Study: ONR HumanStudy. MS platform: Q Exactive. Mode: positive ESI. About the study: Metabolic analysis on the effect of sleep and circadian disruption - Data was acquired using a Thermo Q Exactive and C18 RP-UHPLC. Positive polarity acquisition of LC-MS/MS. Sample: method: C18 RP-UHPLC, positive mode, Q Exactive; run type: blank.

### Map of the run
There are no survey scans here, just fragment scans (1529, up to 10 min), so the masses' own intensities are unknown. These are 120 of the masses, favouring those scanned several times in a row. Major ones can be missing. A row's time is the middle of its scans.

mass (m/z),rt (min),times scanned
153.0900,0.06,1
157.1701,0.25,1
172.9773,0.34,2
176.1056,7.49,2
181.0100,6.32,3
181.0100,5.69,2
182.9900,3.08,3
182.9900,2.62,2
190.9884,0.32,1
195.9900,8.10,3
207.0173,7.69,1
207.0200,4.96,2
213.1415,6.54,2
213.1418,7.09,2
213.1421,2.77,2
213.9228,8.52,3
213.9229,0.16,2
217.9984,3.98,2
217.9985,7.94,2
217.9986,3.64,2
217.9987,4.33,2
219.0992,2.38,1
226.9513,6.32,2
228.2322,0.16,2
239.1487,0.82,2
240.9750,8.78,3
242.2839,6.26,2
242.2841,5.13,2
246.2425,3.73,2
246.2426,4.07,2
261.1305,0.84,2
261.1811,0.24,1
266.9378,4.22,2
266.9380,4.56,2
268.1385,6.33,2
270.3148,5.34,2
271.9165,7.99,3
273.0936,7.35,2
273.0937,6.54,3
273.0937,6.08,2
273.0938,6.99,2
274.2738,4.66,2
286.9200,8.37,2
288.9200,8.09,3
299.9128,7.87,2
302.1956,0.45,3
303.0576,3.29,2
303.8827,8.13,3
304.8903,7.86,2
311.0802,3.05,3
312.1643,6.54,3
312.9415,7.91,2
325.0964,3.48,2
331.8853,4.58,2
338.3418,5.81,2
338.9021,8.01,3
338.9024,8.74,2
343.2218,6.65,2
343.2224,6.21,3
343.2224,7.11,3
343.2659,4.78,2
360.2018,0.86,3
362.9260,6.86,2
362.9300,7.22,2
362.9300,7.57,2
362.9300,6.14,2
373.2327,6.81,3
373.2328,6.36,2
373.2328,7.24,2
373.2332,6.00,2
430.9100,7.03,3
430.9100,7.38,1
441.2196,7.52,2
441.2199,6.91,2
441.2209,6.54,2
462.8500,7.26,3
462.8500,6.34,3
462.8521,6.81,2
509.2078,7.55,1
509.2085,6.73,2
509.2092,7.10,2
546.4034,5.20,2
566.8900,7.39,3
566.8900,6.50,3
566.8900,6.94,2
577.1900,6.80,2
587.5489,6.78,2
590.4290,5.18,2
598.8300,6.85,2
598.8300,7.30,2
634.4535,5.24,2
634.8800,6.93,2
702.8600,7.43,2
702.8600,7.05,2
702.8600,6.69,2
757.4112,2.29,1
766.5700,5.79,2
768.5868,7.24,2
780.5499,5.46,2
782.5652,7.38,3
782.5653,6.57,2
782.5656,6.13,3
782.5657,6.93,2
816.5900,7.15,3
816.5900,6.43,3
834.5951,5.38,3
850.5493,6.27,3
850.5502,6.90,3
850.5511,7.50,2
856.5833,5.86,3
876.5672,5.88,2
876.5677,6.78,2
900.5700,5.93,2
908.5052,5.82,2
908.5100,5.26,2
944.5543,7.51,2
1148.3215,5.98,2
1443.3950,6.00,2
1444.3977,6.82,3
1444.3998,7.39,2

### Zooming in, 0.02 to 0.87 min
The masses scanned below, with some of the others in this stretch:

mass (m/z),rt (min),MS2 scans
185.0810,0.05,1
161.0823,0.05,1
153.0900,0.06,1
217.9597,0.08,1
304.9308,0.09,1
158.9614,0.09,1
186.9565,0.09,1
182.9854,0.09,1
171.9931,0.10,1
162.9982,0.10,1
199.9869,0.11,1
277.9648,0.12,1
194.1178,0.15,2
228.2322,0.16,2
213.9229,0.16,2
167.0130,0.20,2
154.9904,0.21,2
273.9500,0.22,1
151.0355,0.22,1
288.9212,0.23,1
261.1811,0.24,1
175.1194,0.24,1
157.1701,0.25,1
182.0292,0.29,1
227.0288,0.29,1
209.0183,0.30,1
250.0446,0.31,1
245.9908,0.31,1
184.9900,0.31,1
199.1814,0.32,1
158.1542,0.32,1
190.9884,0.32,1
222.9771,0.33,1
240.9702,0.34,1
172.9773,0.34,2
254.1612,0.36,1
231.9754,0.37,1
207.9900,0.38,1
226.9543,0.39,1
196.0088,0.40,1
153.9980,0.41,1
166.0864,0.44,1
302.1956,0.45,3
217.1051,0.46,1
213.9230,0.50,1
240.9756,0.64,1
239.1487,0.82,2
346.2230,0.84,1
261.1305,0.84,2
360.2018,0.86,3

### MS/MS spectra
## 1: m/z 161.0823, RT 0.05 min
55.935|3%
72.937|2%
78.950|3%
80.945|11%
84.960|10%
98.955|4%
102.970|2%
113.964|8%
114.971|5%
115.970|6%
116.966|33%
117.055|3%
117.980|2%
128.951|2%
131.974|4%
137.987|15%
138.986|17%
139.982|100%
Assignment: Reads as inorganic or metal-containing ion.

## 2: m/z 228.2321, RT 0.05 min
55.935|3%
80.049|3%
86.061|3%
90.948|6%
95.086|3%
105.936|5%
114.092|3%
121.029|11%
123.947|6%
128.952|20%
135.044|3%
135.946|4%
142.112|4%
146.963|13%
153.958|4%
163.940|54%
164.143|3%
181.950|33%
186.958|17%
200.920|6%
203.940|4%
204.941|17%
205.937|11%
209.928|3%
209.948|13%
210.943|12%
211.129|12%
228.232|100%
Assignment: Reads as inorganic or metal-containing ion. This scan alone may not settle the call.

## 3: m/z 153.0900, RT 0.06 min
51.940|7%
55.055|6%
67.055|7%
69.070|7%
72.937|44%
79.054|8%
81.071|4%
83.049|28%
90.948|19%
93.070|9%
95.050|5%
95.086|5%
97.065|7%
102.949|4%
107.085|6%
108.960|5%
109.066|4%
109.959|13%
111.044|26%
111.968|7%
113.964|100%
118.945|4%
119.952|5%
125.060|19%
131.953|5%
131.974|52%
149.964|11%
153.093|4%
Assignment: Composition C9H13O2+; not identified further. This scan alone may not settle the call. Much of the strong signal is not assigned to this ion.

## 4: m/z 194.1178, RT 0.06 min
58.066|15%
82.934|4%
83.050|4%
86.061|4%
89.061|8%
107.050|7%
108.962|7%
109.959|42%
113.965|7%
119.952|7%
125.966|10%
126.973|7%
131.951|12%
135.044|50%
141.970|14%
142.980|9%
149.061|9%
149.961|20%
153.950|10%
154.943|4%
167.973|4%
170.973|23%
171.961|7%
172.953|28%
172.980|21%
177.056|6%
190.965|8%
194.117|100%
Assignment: Best ion formula, uncertain: C11H16NO2+.

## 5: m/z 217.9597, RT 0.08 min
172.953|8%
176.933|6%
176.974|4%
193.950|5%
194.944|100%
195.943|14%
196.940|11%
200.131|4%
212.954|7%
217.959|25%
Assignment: Reads as inorganic or metal-containing ion.

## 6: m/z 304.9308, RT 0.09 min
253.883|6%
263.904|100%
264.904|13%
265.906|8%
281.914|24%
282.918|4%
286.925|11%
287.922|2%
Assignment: Reads as inorganic or metal-containing ion.

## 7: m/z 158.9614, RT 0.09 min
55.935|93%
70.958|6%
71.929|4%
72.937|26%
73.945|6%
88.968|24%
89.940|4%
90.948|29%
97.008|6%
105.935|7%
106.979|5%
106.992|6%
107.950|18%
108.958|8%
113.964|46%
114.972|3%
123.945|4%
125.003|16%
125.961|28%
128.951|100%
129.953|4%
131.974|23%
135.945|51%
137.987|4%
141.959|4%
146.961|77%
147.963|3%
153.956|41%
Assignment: Reads as salt cluster ion.

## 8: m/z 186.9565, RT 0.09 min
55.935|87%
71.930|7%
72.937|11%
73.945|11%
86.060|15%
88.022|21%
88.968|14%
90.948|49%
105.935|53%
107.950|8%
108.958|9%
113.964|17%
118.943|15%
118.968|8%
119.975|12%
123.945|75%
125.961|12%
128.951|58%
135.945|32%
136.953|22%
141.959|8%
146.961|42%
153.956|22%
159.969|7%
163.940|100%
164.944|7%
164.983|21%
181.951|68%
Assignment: Reads as inorganic or metal-containing ion.

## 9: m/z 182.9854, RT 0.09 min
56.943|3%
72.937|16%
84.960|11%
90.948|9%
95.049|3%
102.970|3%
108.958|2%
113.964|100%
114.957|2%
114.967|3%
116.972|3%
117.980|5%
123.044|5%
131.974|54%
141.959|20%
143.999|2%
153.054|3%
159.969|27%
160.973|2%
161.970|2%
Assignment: Reads as inorganic or metal-containing ion.

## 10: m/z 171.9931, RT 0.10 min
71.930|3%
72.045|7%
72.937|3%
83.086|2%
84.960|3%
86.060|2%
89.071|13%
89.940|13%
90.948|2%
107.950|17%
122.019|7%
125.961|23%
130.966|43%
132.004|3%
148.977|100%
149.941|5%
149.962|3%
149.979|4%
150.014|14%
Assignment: Reads as inorganic or metal-containing ion.

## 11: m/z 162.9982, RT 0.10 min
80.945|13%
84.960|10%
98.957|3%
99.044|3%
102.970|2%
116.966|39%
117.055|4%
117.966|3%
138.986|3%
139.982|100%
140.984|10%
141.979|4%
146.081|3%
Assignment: Reads as inorganic or metal-containing ion.

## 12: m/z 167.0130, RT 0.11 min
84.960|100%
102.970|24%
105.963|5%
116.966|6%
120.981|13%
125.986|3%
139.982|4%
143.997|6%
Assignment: Reads as inorganic or metal-containing ion.

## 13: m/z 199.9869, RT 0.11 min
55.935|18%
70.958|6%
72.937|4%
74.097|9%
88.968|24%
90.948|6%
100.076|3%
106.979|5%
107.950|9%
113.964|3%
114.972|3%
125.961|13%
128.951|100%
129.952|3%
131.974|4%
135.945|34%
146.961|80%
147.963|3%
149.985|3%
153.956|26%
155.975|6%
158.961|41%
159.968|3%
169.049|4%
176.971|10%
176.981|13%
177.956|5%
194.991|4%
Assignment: Reads as inorganic or metal-containing ion.

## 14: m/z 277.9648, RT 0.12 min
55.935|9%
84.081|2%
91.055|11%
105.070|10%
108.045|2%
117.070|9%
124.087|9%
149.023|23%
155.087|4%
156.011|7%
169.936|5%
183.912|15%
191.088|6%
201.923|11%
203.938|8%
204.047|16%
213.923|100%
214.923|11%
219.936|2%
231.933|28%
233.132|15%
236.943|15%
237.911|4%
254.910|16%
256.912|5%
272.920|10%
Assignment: Reads as inorganic or metal-containing ion.

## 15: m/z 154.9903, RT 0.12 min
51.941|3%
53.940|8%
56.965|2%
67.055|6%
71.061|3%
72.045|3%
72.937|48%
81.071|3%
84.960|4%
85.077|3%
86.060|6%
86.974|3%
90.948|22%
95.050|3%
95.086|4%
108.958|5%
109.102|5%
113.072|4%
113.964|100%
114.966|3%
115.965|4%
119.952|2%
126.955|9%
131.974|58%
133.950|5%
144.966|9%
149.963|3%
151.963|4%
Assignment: Reads as inorganic or metal-containing ion.

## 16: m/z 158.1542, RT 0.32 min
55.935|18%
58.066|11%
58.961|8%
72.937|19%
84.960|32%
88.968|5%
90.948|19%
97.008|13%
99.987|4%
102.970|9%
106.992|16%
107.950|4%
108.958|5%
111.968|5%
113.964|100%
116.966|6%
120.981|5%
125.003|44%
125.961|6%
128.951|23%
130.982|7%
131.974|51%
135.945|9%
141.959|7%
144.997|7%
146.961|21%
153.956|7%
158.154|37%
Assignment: Best ion formula, uncertain: C9H20NO+. This spectrum alone may not be enough to confirm it. Much of the strong signal is not assigned to this ion.

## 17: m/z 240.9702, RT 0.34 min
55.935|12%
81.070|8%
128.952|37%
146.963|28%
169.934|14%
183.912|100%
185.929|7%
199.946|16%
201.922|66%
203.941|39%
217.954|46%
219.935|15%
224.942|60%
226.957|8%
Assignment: Reads as inorganic or metal-containing ion.

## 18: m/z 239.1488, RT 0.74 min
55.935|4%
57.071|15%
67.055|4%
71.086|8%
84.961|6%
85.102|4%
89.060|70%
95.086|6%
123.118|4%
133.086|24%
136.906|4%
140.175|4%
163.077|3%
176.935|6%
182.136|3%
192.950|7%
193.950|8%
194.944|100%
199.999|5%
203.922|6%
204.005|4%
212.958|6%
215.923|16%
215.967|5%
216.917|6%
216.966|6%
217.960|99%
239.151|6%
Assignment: Composition C10H23O6+; not identified further. Much of the strong signal is not assigned to this ion.

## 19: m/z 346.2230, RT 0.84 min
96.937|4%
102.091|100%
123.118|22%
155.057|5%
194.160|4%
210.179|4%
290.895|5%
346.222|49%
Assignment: Ion C17H32NO6+, likely [M+H]+ of C17H31NO6; structure open. This scan alone may not settle the call.
Candidates for C17H31NO6 [M+H]+, with the chance of each:
CC1(C)CC(OC(=O)CCC(=O)OCCO)CC(C)(C)N1CCO (in silico) (0.13)
CC1(C)CC(OCCOC(=O)CCC(=O)O)CC(C)(C)N1CCO (in silico) (0.04)
other (0.83)

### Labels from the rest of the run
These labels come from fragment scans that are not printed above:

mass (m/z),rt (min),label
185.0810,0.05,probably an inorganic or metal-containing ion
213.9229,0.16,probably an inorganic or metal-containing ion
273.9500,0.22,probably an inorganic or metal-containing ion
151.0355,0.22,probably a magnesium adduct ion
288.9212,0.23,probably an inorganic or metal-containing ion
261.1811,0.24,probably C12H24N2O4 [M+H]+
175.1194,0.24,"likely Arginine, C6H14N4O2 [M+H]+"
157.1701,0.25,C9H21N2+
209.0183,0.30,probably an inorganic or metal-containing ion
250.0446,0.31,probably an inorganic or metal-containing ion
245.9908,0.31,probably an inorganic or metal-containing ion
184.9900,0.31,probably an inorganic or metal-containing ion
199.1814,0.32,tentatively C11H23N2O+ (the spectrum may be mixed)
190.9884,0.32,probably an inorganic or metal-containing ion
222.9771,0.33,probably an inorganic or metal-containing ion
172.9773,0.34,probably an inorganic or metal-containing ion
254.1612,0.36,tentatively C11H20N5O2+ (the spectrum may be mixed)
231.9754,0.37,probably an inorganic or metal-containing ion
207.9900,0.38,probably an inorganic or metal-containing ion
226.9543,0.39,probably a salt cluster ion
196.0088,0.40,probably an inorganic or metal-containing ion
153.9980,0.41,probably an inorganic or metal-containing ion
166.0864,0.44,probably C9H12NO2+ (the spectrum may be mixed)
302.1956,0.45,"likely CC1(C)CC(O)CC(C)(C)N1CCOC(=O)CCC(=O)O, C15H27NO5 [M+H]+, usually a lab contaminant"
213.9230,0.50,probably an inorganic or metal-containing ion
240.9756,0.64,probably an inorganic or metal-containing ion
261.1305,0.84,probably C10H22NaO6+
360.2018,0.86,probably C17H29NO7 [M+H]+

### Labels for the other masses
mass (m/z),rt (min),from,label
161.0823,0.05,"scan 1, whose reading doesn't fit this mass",unknown
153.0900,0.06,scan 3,probably C9H13O2+ (the spectrum may be mixed)
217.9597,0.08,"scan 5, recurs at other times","probably an inorganic or metal-containing ion (perhaps background, or a peak's tail)"
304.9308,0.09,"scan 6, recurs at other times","probably an inorganic or metal-containing ion (perhaps background, or a peak's tail)"
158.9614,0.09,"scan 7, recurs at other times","probably a salt cluster ion (perhaps background, or a peak's tail)"
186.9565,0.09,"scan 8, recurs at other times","probably an inorganic or metal-containing ion (perhaps background, or a peak's tail)"
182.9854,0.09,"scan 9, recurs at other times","probably an inorganic or metal-containing ion (perhaps background, or a peak's tail)"
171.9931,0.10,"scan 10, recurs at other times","probably an inorganic or metal-containing ion (perhaps background, or a peak's tail)"
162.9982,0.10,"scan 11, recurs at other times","probably an inorganic or metal-containing ion (perhaps background, or a peak's tail)"
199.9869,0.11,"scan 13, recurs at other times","probably an inorganic or metal-containing ion (perhaps background, or a peak's tail)"
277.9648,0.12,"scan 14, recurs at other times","probably an inorganic or metal-containing ion (perhaps background, or a peak's tail)"
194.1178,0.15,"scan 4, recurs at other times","tentatively C11H16NO2+ (perhaps background, or a peak's tail)"
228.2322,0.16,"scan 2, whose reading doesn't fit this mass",unknown
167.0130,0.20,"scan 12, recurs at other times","probably an inorganic or metal-containing ion (perhaps background, or a peak's tail)"
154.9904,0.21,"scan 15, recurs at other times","probably an inorganic or metal-containing ion (perhaps background, or a peak's tail)"
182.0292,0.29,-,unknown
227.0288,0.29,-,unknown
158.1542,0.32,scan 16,tentatively C9H20NO+ (the spectrum may be mixed)
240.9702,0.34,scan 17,probably an inorganic or metal-containing ion
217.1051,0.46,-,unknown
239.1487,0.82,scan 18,probably C10H23O6+ (the spectrum may be mixed)
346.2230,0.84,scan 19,probably C17H31NO6 [M+H]+